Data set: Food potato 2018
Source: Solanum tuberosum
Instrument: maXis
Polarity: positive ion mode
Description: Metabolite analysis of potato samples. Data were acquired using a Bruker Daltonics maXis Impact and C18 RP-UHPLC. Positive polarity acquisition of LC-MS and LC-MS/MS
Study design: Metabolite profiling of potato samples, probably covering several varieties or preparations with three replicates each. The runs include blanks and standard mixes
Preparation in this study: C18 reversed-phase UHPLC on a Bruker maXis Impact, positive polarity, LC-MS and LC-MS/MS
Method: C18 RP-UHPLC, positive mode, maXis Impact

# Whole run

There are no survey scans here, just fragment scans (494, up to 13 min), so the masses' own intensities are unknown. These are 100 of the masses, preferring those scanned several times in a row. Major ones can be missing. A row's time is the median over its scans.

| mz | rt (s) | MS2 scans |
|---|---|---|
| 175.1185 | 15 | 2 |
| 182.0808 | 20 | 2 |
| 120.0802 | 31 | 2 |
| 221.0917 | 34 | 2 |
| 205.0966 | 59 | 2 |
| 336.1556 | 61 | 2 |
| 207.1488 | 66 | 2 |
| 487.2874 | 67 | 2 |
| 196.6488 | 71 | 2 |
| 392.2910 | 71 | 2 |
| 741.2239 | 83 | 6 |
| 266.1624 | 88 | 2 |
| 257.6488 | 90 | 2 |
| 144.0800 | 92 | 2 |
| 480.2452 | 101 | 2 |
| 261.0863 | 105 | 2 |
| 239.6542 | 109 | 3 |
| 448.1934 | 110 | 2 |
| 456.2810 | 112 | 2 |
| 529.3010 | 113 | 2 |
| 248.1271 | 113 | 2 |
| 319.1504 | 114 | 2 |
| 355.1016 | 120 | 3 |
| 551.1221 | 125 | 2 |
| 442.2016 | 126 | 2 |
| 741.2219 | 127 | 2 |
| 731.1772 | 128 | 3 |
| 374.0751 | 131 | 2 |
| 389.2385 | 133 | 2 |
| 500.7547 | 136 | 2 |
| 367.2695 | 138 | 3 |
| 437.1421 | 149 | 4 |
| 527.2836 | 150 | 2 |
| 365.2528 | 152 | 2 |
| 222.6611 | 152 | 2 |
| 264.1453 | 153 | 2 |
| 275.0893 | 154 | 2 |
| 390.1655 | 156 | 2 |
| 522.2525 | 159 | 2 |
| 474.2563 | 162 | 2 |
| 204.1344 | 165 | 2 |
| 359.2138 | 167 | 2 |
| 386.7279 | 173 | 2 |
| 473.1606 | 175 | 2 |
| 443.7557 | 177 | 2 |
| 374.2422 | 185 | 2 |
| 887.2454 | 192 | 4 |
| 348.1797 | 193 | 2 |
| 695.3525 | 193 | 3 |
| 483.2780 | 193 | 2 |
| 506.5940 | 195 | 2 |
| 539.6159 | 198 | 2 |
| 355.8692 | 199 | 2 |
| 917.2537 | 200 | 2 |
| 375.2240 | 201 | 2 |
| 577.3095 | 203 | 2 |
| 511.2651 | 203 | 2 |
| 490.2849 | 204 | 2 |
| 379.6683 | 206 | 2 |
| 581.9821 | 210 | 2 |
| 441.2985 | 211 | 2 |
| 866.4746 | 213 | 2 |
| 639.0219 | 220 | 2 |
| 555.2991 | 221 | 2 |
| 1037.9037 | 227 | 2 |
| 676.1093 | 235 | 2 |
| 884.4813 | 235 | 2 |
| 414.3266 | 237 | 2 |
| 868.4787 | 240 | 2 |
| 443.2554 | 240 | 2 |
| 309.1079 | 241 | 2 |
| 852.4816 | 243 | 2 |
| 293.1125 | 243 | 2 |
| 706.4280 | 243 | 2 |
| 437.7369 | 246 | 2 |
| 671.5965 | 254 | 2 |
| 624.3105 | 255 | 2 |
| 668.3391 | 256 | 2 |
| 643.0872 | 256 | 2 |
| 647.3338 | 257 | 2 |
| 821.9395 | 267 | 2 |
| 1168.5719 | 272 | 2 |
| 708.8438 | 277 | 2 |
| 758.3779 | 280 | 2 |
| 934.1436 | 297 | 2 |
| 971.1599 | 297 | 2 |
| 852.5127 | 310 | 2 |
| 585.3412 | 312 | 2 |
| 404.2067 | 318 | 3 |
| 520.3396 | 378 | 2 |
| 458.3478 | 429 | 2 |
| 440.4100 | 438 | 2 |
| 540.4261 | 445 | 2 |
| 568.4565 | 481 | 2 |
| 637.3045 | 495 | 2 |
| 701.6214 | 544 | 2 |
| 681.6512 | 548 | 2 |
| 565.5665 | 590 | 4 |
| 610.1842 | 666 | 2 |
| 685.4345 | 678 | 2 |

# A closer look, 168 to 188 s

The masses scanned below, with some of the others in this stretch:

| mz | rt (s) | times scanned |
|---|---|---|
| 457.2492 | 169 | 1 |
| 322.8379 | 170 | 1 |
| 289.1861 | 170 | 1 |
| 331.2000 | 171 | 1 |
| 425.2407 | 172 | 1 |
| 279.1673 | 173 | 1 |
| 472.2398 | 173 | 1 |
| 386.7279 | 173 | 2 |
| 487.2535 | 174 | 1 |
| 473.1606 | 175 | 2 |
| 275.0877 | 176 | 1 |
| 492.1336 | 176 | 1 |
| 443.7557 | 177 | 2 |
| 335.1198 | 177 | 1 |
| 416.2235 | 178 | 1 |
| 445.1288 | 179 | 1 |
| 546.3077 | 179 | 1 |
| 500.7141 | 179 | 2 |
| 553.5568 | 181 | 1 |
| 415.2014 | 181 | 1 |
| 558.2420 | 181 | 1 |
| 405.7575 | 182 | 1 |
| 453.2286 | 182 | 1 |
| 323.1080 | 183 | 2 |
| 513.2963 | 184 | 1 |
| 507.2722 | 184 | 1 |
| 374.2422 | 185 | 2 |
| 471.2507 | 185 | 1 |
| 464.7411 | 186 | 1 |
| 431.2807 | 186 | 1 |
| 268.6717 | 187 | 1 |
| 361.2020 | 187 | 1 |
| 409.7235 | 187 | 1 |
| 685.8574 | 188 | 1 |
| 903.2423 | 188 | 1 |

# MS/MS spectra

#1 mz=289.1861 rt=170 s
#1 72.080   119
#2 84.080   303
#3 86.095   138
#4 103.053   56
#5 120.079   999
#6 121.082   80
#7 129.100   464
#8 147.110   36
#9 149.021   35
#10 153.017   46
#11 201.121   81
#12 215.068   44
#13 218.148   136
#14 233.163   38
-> Candidate ion formulas, none certain: C12H25N4O4+ 0.18. Low-mass fragments fit 86.095 C5H12N+, 84.080 C5H10N+, 72.080 C4H10N+.

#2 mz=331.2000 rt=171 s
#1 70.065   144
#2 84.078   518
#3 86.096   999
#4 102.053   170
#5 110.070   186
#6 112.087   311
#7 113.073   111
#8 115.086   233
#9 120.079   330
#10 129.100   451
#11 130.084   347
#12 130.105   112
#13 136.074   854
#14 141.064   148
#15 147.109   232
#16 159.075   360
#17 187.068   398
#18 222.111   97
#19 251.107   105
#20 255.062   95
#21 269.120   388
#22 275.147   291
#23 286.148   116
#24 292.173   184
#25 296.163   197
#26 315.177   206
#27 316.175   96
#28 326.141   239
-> Tentative composition C14H27N4O5+. This spectrum alone may not be enough to confirm it.
Peak formulas, by exact mass:
- 269.120: C11H17N4O4+
- 222.111: C12H16NO3+
- 159.075: C6H11N2O3+ (loss of C8H16N2O2)
- 141.064: C6H9N2O2+ (loss of C8H18N2O3)
- 136.074: C8H10NO+ (loss of C6H17N3O4)
- 115.086: C5H11N2O+
- 112.087: C5H10N3+
- 110.070: C5H8N3+
- 86.096: C5H12N+
- 70.065: C4H8N+

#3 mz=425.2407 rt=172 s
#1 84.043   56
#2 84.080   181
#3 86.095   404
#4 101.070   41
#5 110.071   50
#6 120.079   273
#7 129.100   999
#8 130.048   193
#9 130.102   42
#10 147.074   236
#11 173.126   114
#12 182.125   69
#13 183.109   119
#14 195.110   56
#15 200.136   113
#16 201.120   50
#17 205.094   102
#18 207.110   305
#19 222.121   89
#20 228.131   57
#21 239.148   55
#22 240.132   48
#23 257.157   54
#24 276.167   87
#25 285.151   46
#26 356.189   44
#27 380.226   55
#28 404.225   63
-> Low-mass fragments fit 86.095 C5H12N+, 84.080 C5H10N+.

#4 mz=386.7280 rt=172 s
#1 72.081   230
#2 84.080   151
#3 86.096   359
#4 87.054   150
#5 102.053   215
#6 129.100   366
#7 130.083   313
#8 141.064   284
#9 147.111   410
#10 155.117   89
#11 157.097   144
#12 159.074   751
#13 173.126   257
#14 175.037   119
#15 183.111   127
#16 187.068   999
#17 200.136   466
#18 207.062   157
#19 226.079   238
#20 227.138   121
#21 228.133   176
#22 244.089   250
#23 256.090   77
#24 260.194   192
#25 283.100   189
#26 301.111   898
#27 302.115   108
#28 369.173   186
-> Low-mass fragments fit 102.053 C4H8NO2+, 87.054 C3H7N2O+, 86.096 C5H12N+, 84.080 C5H10N+, 72.081 C4H10N+.

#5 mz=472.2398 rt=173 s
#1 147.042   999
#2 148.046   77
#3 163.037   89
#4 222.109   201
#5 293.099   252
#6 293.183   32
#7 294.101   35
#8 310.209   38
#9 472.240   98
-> [M+H]+ of C25H33N3O6; best candidate, uncertain: O=C(C=Cc1ccc(O)c(O)c1)NCCCCNCCCNC(=O)CCc1ccc(O)c(O)c1.
Ranked candidates for C25H33N3O6 [M+H]+:
- 0.58 O=C(C=Cc1ccc(O)c(O)c1)NCCCCNCCCNC(=O)CCc1ccc(O)c(O)c1
- 0.42 not listed
Peak formulas, by exact mass:
- 472.240: C25H34N3O6+ precursor
- 293.099: C15H17O6+ (loss of C10H17N3)

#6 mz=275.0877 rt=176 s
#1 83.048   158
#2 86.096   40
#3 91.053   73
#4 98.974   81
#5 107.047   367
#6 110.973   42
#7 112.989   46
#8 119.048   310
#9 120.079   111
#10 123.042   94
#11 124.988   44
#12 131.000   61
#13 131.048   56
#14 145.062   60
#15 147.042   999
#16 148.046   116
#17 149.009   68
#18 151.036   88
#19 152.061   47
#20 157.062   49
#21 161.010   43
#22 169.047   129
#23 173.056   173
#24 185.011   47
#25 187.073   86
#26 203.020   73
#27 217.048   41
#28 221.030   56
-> Unassigned.

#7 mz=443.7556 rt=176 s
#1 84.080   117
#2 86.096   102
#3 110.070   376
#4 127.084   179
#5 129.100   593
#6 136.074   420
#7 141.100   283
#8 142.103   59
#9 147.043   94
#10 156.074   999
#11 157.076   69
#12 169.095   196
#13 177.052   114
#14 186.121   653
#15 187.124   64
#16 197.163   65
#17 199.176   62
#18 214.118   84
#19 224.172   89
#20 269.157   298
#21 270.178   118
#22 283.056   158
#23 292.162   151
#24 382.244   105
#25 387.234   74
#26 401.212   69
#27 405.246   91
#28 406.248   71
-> Low-mass fragments fit 86.096 C5H12N+, 84.080 C5H10N+.

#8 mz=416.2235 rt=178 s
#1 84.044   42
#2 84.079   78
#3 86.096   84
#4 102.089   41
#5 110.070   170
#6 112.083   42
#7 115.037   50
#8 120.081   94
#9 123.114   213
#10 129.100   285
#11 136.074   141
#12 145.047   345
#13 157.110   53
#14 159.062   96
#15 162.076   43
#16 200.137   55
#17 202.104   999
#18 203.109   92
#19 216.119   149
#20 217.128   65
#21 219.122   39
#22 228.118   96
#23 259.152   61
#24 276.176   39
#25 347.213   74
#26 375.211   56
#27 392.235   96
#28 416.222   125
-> C20H34NO8+; most likely C20H33NO8 as [M+H]+. No structure assigned. A better scan would help confirm this.
Peak formulas, by exact mass:
- 416.222: C20H34NO8+ precursor
- 259.152: C13H23O5+ (loss of C7H11NO3)
- 202.104: C9H16NO4+
- 162.076: C6H12NO4+
- 145.047: C6H9O4+
- 136.074: C8H10NO+
- 123.114: C9H15+
- 115.037: C5H7O3+
- 86.096: C5H12N+
- 84.079: C5H10N+
- 84.044: C4H6NO+

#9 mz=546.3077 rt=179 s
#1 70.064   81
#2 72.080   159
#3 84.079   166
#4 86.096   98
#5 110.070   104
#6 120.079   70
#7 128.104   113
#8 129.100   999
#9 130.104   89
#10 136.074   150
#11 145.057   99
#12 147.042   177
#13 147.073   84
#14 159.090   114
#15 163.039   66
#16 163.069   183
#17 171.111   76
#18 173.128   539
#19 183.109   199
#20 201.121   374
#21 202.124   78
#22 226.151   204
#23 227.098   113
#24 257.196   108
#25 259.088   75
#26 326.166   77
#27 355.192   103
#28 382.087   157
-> Low-mass fragments fit 86.096 C5H12N+, 84.079 C5H10N+, 72.080 C4H10N+, 70.064 C4H8N+.

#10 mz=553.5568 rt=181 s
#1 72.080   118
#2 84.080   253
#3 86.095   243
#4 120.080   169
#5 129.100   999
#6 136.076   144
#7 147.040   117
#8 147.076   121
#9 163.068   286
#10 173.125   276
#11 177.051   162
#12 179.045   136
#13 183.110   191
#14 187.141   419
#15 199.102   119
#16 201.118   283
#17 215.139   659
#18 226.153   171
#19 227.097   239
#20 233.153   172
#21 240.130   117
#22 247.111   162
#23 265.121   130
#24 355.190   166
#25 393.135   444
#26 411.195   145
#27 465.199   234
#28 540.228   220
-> Low-mass fragments fit 86.095 C5H12N+, 84.080 C5H10N+, 72.080 C4H10N+.

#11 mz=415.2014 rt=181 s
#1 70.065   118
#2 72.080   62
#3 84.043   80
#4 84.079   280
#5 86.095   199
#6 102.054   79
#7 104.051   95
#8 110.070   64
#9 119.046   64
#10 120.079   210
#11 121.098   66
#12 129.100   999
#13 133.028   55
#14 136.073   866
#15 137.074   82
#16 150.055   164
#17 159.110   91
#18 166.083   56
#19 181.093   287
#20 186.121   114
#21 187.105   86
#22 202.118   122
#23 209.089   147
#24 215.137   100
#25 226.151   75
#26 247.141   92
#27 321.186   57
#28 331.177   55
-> Low-mass fragments fit 102.054 C4H8NO2+, 86.095 C5H12N+, 84.079 C5H10N+, 72.080 C4H10N+, 70.065 C4H8N+.

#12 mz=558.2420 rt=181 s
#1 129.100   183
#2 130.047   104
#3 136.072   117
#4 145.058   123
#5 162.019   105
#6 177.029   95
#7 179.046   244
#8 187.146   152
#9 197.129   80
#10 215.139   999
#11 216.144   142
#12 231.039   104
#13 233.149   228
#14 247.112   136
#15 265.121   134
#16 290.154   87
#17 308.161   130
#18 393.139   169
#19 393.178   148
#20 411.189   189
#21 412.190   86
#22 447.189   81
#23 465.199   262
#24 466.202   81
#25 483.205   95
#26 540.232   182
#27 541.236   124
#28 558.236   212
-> Candidate ion formulas, none certain: C26H37N3NaO9+ 0.10. Precursor loses H2O to 540.232.

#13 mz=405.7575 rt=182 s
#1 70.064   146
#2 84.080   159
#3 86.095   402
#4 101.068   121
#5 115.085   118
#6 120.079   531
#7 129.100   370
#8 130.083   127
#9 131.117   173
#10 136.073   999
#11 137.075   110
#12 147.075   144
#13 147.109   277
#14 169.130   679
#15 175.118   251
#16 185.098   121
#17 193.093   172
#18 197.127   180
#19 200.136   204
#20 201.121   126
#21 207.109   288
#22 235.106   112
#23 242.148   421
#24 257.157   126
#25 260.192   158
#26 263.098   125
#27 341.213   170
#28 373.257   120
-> Low-mass fragments fit 115.085 C5H11N2O+, 86.095 C5H12N+, 84.080 C5H10N+, 70.064 C4H8N+.

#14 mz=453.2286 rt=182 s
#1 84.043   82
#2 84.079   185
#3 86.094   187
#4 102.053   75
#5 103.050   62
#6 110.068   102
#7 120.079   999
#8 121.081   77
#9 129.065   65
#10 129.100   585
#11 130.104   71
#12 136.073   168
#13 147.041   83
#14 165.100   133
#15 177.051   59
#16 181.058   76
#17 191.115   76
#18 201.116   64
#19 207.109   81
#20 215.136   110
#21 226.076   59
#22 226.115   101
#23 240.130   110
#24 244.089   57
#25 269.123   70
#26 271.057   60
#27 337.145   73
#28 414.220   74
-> Low-mass fragments fit 102.053 C4H8NO2+, 86.094 C5H12N+, 84.079 C5H10N+.

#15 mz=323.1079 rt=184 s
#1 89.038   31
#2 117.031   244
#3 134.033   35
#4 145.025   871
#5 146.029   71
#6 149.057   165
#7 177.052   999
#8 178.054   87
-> Tentative composition C16H19O7+. A better scan would help confirm this. Some main peaks are unassigned, so the spectrum may be mixed.

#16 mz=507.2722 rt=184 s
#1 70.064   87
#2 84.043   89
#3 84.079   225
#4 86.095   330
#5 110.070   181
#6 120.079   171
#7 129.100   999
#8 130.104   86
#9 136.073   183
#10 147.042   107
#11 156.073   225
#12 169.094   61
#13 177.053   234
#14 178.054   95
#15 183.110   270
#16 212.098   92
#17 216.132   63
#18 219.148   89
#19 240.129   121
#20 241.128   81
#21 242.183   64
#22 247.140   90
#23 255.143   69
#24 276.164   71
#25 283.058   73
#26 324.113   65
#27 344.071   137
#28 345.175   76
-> Low-mass fragments fit 86.095 C5H12N+, 84.079 C5H10N+, 70.064 C4H8N+.

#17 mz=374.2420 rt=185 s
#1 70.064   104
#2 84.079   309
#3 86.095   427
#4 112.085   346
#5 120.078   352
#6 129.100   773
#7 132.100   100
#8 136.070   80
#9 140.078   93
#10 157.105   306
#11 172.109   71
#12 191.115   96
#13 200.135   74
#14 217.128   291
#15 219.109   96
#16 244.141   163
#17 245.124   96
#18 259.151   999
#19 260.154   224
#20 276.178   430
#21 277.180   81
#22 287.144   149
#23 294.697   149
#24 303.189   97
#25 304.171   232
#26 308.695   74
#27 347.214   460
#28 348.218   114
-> Low-mass fragments fit 86.095 C5H12N+, 84.079 C5H10N+, 70.064 C4H8N+.

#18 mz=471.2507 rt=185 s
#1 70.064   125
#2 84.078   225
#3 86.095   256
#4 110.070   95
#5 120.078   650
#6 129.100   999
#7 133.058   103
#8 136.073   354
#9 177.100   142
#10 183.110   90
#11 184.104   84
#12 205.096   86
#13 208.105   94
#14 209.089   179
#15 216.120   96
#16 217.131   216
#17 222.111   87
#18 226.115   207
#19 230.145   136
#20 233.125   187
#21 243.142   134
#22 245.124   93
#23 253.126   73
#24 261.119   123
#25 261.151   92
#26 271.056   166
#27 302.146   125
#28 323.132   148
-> Low-mass fragments fit 86.095 C5H12N+, 84.078 C5H10N+, 70.064 C4H8N+.

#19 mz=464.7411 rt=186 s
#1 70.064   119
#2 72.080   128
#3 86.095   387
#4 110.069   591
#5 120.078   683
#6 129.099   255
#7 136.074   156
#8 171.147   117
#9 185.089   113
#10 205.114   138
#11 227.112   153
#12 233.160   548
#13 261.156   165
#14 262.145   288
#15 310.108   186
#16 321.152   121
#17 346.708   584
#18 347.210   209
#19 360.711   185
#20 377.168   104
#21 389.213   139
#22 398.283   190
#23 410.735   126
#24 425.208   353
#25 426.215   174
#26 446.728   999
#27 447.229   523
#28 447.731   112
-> Precursor loses H2O to 446.728. Low-mass fragments fit 86.095 C5H12N+, 72.080 C4H10N+, 70.064 C4H8N+.

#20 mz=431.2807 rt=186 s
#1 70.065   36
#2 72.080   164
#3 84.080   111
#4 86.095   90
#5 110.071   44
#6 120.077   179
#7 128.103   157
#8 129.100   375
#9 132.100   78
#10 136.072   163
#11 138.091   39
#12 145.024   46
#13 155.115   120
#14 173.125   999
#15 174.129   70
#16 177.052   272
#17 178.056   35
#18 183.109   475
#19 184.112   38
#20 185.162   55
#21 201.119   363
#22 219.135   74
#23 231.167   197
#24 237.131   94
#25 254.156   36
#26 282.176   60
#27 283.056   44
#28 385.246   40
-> C20H39N4O6+; most likely C20H38N4O6 as [M+H]+. No structure assigned. A better scan would help confirm this.
Peak formulas, by exact mass:
- 385.246: C18H33N4O5+ (loss of C2H6O)
- 231.167: C11H23N2O3+
- 185.162: C10H21N2O+
- 183.109: C4H15N4O4+
- 155.115: C8H15N2O+
- 145.024: C4H5N2O4+
- 136.072: C3H10N3O3+
- 110.071: C5H8N3+
- 86.095: C5H12N+
- 84.080: C5H10N+
- 72.080: C4H10N+

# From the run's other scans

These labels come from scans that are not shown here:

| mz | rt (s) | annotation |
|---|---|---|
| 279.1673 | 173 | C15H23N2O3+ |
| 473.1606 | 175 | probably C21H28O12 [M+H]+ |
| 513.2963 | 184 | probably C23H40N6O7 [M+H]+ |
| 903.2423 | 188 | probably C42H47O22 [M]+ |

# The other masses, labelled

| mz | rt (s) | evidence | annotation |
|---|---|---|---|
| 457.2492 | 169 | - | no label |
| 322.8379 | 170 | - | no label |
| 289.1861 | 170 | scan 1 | no label |
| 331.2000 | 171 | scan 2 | tentatively C14H27N4O5+ |
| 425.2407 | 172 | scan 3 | no label |
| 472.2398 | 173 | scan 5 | tentatively O=C(C=Cc1ccc(O)c(O)c1)NCCCCNCCCNC(=O)CCc1ccc(O)c(O)c1, C25H33N3O6 [M+H]+ |
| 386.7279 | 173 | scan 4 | no label |
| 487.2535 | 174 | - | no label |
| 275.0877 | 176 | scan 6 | no label |
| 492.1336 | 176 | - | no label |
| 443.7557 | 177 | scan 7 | no label |
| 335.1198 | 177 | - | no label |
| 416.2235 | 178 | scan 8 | probably C20H33NO8 [M+H]+ |
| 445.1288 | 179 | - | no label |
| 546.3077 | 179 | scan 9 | no label |
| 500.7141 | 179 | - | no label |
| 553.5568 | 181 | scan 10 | no label |
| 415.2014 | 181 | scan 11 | no label |
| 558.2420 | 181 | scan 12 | no label |
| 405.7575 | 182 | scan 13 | no label |
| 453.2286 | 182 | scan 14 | no label |
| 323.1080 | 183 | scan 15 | tentatively C16H19O7+ (the spectrum may be mixed) |
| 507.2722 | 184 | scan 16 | no label |
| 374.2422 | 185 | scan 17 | no label |
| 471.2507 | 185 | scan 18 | no label |
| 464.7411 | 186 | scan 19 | no label |
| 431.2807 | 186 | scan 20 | probably C20H38N4O6 [M+H]+ |
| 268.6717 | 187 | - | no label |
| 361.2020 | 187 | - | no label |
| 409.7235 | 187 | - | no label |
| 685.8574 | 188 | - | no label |